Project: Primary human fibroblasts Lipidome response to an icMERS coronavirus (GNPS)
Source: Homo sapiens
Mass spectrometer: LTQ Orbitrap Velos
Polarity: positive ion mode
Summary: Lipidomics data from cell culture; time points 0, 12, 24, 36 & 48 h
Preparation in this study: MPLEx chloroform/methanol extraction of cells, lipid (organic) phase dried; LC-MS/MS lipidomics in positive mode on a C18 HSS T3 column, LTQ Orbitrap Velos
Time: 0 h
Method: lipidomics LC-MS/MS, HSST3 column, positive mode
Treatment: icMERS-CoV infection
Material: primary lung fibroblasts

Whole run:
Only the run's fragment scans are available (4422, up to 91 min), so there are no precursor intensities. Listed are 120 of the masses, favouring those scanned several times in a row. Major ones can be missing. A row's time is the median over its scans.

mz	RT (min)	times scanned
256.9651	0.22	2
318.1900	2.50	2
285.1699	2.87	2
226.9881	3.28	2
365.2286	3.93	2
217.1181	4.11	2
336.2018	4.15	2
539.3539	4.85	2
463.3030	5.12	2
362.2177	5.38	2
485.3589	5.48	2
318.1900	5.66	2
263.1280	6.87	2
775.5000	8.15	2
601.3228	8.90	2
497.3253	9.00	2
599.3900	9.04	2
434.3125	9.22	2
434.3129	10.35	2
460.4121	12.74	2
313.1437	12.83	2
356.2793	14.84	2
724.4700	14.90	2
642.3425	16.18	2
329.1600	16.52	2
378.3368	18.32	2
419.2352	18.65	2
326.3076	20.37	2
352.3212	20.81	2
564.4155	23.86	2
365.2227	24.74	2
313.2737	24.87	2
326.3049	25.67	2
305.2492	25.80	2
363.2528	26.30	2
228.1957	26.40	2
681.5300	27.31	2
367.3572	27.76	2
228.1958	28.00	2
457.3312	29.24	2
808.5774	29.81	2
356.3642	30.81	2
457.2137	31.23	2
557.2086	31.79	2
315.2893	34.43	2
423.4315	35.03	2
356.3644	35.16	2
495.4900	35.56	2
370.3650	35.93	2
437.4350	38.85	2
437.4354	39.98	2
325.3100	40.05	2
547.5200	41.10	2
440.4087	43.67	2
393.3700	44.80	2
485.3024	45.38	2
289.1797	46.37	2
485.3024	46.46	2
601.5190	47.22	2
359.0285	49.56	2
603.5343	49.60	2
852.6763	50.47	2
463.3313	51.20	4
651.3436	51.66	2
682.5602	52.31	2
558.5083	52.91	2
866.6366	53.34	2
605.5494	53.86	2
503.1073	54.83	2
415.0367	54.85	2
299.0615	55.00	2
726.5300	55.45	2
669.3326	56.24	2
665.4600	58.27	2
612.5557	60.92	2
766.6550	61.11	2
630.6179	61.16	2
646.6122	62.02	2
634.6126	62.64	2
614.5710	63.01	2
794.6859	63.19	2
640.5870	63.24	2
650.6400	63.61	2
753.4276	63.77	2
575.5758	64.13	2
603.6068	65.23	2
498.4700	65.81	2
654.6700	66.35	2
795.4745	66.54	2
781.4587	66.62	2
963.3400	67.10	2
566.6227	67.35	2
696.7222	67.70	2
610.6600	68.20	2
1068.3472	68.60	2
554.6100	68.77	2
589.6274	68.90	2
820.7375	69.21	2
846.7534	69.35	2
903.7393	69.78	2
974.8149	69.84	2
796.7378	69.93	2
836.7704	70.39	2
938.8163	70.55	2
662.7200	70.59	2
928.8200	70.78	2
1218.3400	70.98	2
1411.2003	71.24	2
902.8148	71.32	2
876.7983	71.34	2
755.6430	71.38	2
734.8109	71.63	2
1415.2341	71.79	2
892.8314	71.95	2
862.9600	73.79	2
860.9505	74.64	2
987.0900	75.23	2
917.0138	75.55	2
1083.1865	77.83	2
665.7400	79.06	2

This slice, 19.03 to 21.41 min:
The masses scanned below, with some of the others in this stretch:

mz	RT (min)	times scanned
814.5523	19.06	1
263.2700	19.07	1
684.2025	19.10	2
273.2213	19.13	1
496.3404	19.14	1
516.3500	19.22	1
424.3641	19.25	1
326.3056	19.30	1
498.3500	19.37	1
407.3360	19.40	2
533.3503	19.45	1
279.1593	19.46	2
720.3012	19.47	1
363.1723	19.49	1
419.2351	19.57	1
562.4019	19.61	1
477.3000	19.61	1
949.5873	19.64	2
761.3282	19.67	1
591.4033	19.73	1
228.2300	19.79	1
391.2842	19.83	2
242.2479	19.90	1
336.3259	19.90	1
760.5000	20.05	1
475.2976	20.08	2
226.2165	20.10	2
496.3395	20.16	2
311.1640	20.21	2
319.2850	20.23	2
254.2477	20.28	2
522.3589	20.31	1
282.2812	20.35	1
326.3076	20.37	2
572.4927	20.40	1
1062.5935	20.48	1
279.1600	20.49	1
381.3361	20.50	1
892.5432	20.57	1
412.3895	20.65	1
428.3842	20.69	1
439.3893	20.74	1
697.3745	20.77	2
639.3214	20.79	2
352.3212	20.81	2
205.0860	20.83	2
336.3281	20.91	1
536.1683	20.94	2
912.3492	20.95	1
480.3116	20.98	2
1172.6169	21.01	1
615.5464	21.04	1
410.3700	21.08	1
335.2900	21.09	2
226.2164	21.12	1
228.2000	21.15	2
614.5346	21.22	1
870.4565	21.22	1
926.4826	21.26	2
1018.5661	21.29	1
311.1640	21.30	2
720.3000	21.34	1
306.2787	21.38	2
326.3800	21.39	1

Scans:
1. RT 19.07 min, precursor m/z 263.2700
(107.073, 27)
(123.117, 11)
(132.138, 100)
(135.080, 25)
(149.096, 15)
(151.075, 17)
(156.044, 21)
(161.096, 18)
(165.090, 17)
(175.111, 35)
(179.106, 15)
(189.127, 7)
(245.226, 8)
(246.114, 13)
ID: Possibly a dimer of the ion at 132.138. Fragments with one fitting formula: 132.138 C7H18NO+.

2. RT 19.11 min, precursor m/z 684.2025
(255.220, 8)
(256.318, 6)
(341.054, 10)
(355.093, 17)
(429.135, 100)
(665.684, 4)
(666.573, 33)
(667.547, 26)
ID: Reads as siloxane background ion. This scan alone may not settle the call.

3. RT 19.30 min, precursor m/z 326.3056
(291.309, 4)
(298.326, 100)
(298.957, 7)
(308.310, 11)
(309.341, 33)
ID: The ion is C20H40NO2+. Much of the strong signal is not assigned to this ion.

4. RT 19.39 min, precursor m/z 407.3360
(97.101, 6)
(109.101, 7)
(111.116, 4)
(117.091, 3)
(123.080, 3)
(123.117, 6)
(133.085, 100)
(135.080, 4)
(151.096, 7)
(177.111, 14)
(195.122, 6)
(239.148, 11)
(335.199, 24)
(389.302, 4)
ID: Likely formula C22H46O6 ([M+H]+, ion C22H47O6+). Class: Organooxygen compounds.
Fragment ions: 239.148 C10H23O6+ | 195.122 C8H19O5+ | 151.096 C6H15O4+ | 123.117 C9H15+ | 111.116 C8H15+ | 109.101 C8H13+ | 97.101 C7H13+
Possible structures for C22H46O6 [M+H]+ (probability): Laureth-5, CCCCCCCCCCCCOCCOCCOCCOCCOCCO, p=0.20 | other, p=0.80

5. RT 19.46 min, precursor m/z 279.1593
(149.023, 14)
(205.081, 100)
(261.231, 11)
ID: Likely formula C16H22O4 ([M+H]+, ion C16H23O4+). Much of the strong signal is not assigned to this ion.

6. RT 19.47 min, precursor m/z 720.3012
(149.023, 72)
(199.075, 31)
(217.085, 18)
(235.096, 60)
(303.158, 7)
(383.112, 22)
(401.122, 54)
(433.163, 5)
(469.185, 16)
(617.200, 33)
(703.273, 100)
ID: Tentative composition C39H46NO12+.
Fragment ions: 703.273 C39H43O12+ loss of NH3 | 617.200 C34H33O11+ | 469.185 C26H29O8+ | 433.163 C26H25O6+ | 401.122 C21H21O8+ | 383.112 C21H19O7+ | 303.158 C18H23O4+ | 235.096 C13H15O4+ | 217.085 C13H13O3+ | 199.075 C13H11O2+ | 149.023 C8H5O3+

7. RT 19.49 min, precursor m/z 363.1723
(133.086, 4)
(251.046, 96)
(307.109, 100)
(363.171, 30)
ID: Likely formula C20H27O4P ([M+H]+, ion C20H28O4P+). Class: Organic phosphoric acids and derivatives.
Fragment ions: 363.171 C20H28O4P+ precursor | 307.109 C16H20O4P+ loss of C4H8 | 251.046 C12H12O4P+
Possible structures for C20H27O4P [M+H]+ (probability): bis(4-tert-butylphenyl) hydrogen phosphate, CC(C)(C)c1ccc(OP(=O)(O)Oc2ccc(C(C)(C)C)cc2)cc1, p=0.28 | bis(2-tert-butylphenyl) hydrogen phosphate, CC(C)(C)c1ccccc1OP(=O)(O)Oc1ccccc1C(C)(C)C, p=0.08 | other, p=0.64

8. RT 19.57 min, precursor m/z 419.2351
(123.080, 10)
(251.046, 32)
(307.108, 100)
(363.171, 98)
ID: [M+H]+ of C24H35O4P; a weak lead is CC(C)(C)c1ccc(OP(=O)(O)Oc2ccccc2C(C)(C)C)c(C(C)(C)C)c1 or something close to it. Class: Organic phosphoric acids and derivatives.
Fragment ions: 363.171 C20H28O4P+ loss of C4H8 | 307.108 C16H20O4P+ | 251.046 C12H12O4P+ | 123.080 C8H11O+
Possible structures for C24H35O4P [M+H]+ (probability): CC(C)(C)c1ccc(OP(=O)(O)Oc2ccccc2C(C)(C)C)c(C(C)(C)C)c1, p=0.13 | CC(C)(C)c1ccc(OP(=O)(O)Oc2ccc(C(C)(C)C)cc2C(C)(C)C)cc1 (in silico), p=0.05 | other, p=0.82

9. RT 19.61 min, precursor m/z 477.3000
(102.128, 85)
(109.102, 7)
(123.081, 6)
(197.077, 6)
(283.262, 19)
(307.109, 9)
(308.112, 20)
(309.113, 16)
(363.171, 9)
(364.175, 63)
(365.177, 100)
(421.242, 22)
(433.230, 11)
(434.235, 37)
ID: Fragments with one fitting formula: 123.081 C8H11O+, 109.102 C8H13+, 102.128 C6H16N+.

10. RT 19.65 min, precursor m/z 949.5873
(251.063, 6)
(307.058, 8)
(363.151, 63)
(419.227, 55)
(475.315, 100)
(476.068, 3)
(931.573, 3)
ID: Tentative composition C56H87O8P2+. This scan alone may not settle the call.
Possible structures for C28H43O4P [2M+H]+ (probability): bis(2,4-ditert-butylphenyl) hydrogen phosphate, CC(C)(C)c1ccc(OP(=O)(O)Oc2ccc(C(C)(C)C)cc2C(C)(C)C)c(C(C)(C)C)c1, p=0.29 | bis(2,6-ditert-butylphenyl) hydrogen phosphate, CC(C)(C)c1cccc(C(C)(C)C)c1OP(=O)(O)Oc1c(C(C)(C)C)cccc1C(C)(C)C, p=0.03 | other, p=0.68

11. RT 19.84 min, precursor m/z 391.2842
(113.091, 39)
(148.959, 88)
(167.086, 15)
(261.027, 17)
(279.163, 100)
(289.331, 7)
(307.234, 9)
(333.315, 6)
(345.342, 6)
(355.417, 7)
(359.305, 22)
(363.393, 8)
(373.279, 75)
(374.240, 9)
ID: Likely formula C24H38O4 ([M+H]+, ion C24H39O4+). Much of the strong signal is not assigned to this ion.

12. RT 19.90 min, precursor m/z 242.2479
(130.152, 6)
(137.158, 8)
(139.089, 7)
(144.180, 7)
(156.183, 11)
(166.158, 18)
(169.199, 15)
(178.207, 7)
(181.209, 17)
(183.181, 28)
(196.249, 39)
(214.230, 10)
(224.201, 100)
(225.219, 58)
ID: Tentative composition C15H32NO+. Much of the strong signal is not assigned to this ion.

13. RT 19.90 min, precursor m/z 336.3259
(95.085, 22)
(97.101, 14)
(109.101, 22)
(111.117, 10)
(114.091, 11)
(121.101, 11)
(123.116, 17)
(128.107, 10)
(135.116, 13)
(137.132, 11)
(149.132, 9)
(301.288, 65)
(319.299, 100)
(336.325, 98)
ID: Tentatively the lipid FA 22:2 amide (C22H41NO, [M+H]+).
Fragment ions: 336.325 C22H42NO+ precursor | 319.299 C22H39O+ loss of NH3 | 301.288 C22H37+ loss of H2O + NH3 | 149.132 C11H17+ | 137.132 C10H17+ | 135.116 C10H15+ | 128.107 C7H14NO+ | 123.116 C9H15+ | 121.101 C9H13+ | 114.091 C6H12NO+ | 111.117 C8H15+ | 109.101 C8H13+ | 97.101 C7H13+ | 95.085 C7H11+

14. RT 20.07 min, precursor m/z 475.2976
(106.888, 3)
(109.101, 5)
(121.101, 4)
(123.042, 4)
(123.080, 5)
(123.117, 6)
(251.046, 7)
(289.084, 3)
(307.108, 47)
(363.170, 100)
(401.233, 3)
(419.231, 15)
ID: Likely formula C28H43O4P ([M+H]+, ion C28H44O4P+). Class: Organic phosphoric acids and derivatives.
Fragment ions: 419.231 C24H36O4P+ loss of C4H8 | 363.170 C20H28O4P+ | 307.108 C16H20O4P+ | 251.046 C12H12O4P+ | 123.117 C9H15+ | 123.080 C8H11O+ | 121.101 C9H13+ | 109.101 C8H13+
Possible structures for C28H43O4P [M+H]+ (probability): bis(2,4-ditert-butylphenyl) hydrogen phosphate, CC(C)(C)c1ccc(OP(=O)(O)Oc2ccc(C(C)(C)C)cc2C(C)(C)C)c(C(C)(C)C)c1, p=0.54 | other, p=0.46

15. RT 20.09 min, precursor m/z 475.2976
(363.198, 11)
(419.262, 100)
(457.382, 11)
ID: The ion is C28H44O4P+. This scan alone may not settle the call. Much of the strong signal is not assigned to this ion.

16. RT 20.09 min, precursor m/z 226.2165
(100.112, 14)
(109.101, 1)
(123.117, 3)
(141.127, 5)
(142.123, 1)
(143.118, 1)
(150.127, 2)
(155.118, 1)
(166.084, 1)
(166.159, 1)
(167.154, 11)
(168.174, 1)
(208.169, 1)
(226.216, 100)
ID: Tentative composition C14H28NO+. This scan alone may not settle the call.
Fragment ions: 226.216 C14H28NO+ precursor | 168.174 C11H22N+ loss of C3H6O | 166.159 C11H20N+ loss of C3H8O | 142.123 C8H16NO+ loss of C6H12 | 141.127 C9H17O+ loss of C5H11N | 123.117 C9H15+ | 100.112 C6H14N+

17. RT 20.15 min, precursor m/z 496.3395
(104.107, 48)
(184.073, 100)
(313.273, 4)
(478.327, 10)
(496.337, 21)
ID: Fragments are those of a lysophosphatidylcholine. Mass fits LPC 16:0, C24H50NO7P, as [M+H]+.
Fragment ions: 496.337 C24H51NO7P+ precursor | 478.327 C24H49NO6P+ loss of H2O | 184.073 C5H15NO4P+ | 104.107 C5H14NO+

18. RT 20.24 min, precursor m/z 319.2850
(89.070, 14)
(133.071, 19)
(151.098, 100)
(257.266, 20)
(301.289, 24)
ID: The ion is C18H39O4+. This scan alone may not settle the call. Much of the strong signal is not assigned to this ion.

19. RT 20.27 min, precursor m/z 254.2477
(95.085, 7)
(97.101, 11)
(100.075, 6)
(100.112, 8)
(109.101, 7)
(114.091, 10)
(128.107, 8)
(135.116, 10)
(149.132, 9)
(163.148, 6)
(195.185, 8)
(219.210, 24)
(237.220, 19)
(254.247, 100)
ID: Likely formula C16H31NO ([M+H]+, ion C16H32NO+). Class: Fatty Acyls.
Fragment ions: 254.247 C16H32NO+ precursor | 237.220 C16H29O+ loss of NH3 | 219.210 C16H27+ loss of H2O + NH3 | 135.116 C10H15+ | 128.107 C7H14NO+ | 114.091 C6H12NO+ | 109.101 C8H13+ | 100.112 C6H14N+ | 100.075 C5H10NO+ | 97.101 C7H13+ | 95.085 C7H11+

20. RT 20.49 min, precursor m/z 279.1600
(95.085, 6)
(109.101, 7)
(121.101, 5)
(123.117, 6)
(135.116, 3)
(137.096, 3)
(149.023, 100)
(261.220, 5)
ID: Likely formula C16H22O4 ([M+H]+, ion C16H23O4+). Class: Benzene and substituted derivatives.
Fragment ions: 149.023 C8H5O3+ | 123.117 C9H15+ | 121.101 C9H13+ | 109.101 C8H13+ | 95.085 C7H11+

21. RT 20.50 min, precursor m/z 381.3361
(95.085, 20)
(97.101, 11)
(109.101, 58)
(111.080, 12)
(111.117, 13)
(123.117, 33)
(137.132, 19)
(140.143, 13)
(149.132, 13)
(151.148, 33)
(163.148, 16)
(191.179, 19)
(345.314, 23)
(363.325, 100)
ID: Likely formula C24H44O3 ([M+H]+, ion C24H45O3+).
Fragment ions: 363.325 C24H43O2+ loss of H2O | 345.314 C24H41O+ loss of 2 H2O | 191.179 C14H23+ | 163.148 C12H19+ | 151.148 C11H19+ | 149.132 C11H17+ | 137.132 C10H17+ | 123.117 C9H15+ | 111.117 C8H15+ | 111.080 C7H11O+ | 109.101 C8H13+ | 97.101 C7H13+ | 95.085 C7H11+

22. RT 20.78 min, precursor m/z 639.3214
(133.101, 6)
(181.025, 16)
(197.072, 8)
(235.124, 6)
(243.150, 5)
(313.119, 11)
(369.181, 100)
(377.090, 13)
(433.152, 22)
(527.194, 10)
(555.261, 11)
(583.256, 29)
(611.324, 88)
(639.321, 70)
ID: Mass differences fit CO to 611.324, C4H8 to 583.256. Fragments with one fitting formula: 133.101 C10H13+.

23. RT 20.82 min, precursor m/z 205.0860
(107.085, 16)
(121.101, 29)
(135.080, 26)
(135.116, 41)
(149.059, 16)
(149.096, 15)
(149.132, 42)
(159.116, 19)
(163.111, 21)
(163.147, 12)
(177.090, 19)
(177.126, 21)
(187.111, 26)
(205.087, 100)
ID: The ion is C12H13O3+. This scan alone may not settle the call.

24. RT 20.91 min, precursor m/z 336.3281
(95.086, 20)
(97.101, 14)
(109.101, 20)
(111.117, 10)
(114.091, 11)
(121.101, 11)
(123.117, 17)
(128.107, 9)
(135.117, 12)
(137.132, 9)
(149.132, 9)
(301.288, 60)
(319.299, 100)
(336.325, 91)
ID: The ion is C22H42NO+.
Fragment ions: 336.325 C22H42NO+ precursor | 319.299 C22H39O+ loss of NH3 | 301.288 C22H37+ loss of H2O + NH3 | 149.132 C11H17+ | 137.132 C10H17+ | 135.117 C10H15+ | 128.107 C7H14NO+ | 123.117 C9H15+ | 121.101 C9H13+ | 114.091 C6H12NO+ | 111.117 C8H15+ | 109.101 C8H13+ | 97.101 C7H13+ | 95.086 C7H11+

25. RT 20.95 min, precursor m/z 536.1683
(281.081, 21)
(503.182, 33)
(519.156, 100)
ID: Reads as siloxane background ion. This scan alone may not settle the call.

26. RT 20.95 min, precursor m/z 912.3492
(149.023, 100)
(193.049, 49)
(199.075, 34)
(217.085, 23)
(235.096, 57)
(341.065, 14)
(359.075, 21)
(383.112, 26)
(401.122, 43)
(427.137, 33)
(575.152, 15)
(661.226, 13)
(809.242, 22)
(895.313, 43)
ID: Likely formula C49H50O16 ([M+NH4]+, ion C49H54NO16+).
Fragment ions: 895.313 C49H51O16+ loss of NH3 | 809.242 C44H41O15+ | 661.226 C36H37O12+ | 575.152 C31H27O11+ | 427.137 C23H23O8+ | 401.122 C21H21O8+ | 383.112 C21H19O7+ | 359.075 C18H15O8+ | 341.065 C18H13O7+ | 235.096 C13H15O4+ | 217.085 C13H13O3+ | 199.075 C13H11O2+ | 193.049 C10H9O4+ | 149.023 C8H5O3+

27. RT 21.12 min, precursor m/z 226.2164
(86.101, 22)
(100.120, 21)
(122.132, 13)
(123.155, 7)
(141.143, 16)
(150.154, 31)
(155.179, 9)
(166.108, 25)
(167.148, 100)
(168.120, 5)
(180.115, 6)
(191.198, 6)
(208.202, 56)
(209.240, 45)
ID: Tentative composition C14H28NO+. Much of the strong signal is not assigned to this ion.

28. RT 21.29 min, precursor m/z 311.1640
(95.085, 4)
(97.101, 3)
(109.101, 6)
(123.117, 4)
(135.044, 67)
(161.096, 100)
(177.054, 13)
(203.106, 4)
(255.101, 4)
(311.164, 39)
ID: Putatively Avobenzone (C20H22O3, [M+H]+): COc1ccc(C(=O)CC(=O)c2ccc(C(C)(C)C)cc2)cc1. Class: Phenylpropanoids and polyketides / Linear 1,3-diarylpropanoids.
Fragment ions: 311.164 C20H23O3+ precursor | 255.101 C16H15O3+ loss of C4H8 | 203.106 C13H15O2+ | 177.054 C10H9O3+ | 161.096 C11H13O+ | 135.044 C8H7O2+ methylenedioxybenzyl or methoxybenzoyl | 123.117 C9H15+ | 109.101 C8H13+ | 97.101 C7H13+ | 95.085 C7H11+

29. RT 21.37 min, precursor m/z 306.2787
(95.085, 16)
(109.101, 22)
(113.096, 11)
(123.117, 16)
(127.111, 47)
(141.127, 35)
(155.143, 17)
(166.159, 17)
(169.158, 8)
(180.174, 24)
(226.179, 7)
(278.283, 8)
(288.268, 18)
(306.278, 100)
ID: The ion is C20H36NO+.
Fragment ions: 306.278 C20H36NO+ precursor | 288.268 C20H34N+ loss of H2O | 278.283 C19H36N+ loss of CO | 180.174 C12H22N+ | 169.158 C11H21O+ | 166.159 C11H20N+ | 155.143 C10H19O+ | 141.127 C9H17O+ | 127.111 C8H15O+ | 123.117 C9H15+ | 113.096 C7H13O+ | 109.101 C8H13+ | 95.085 C7H11+

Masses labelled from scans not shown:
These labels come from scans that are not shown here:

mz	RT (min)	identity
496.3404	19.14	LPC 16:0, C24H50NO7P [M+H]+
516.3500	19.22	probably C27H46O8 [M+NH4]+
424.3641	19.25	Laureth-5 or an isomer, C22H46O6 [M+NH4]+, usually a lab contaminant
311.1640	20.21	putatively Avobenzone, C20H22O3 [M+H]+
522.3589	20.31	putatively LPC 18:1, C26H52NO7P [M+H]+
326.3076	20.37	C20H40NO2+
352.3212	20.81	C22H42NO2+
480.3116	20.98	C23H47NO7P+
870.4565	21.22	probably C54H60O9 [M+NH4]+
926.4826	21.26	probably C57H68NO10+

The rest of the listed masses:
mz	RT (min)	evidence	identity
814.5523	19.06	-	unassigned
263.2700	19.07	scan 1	unassigned
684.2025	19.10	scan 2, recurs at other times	probably a siloxane background ion (perhaps background, or a peak's tail)
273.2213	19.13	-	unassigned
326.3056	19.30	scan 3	probably C20H40NO2+ (the spectrum may be mixed)
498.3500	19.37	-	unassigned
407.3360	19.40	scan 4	probably C22H46O6 [M+H]+
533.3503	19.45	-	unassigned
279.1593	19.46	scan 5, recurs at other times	probably C16H22O4 [M+H]+ (the spectrum may be mixed) (perhaps background, or a peak's tail)
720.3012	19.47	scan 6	tentatively C39H46NO12+
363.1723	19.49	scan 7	probably C20H27O4P [M+H]+
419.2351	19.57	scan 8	tentatively CC(C)(C)c1ccc(OP(=O)(O)Oc2ccccc2C(C)(C)C)c(C(C)(C)C)c1 or an isomer, C24H35O4P [M+H]+, usually a lab contaminant
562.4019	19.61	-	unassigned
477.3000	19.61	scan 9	unassigned
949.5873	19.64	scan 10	tentatively C56H87O8P2+
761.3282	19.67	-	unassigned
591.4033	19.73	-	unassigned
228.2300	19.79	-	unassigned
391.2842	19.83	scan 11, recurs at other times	probably C24H38O4 [M+H]+ (the spectrum may be mixed) (perhaps background, or a peak's tail)
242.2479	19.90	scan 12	tentatively C15H32NO+ (the spectrum may be mixed)
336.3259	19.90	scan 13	tentatively FA 22:2 amide, C22H41NO [M+H]+, usually a lab contaminant
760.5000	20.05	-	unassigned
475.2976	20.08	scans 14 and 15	probably C28H43O4P [M+H]+
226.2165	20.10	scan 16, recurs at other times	tentatively C14H28NO+ (perhaps background, or a peak's tail)
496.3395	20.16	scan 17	LPC 16:0, C24H50NO7P [M+H]+
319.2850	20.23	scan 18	probably C18H39O4+ (the spectrum may be mixed)
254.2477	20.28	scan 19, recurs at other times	probably C16H31NO [M+H]+ (perhaps background, or a peak's tail)
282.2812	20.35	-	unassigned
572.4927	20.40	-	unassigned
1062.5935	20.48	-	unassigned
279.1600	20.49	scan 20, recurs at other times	probably C16H22O4 [M+H]+ (perhaps background, or a peak's tail)
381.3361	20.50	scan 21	probably C24H44O3 [M+H]+
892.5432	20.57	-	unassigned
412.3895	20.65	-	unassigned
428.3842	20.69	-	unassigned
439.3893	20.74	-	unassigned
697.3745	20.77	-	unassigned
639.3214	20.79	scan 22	unassigned
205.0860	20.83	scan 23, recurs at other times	probably C12H13O3+ (perhaps background, or a peak's tail)
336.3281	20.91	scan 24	C22H42NO+
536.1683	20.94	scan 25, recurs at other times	probably a siloxane background ion (perhaps background, or a peak's tail)
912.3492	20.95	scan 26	probably C49H50O16 [M+NH4]+
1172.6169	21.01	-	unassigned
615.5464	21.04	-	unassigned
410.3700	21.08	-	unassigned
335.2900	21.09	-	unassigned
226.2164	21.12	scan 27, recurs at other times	tentatively C14H28NO+ (the spectrum may be mixed) (perhaps background, or a peak's tail)
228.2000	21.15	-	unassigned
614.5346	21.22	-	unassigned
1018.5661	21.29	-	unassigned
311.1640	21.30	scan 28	putatively Avobenzone, C20H22O3 [M+H]+
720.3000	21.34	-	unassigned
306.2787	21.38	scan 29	C20H36NO+
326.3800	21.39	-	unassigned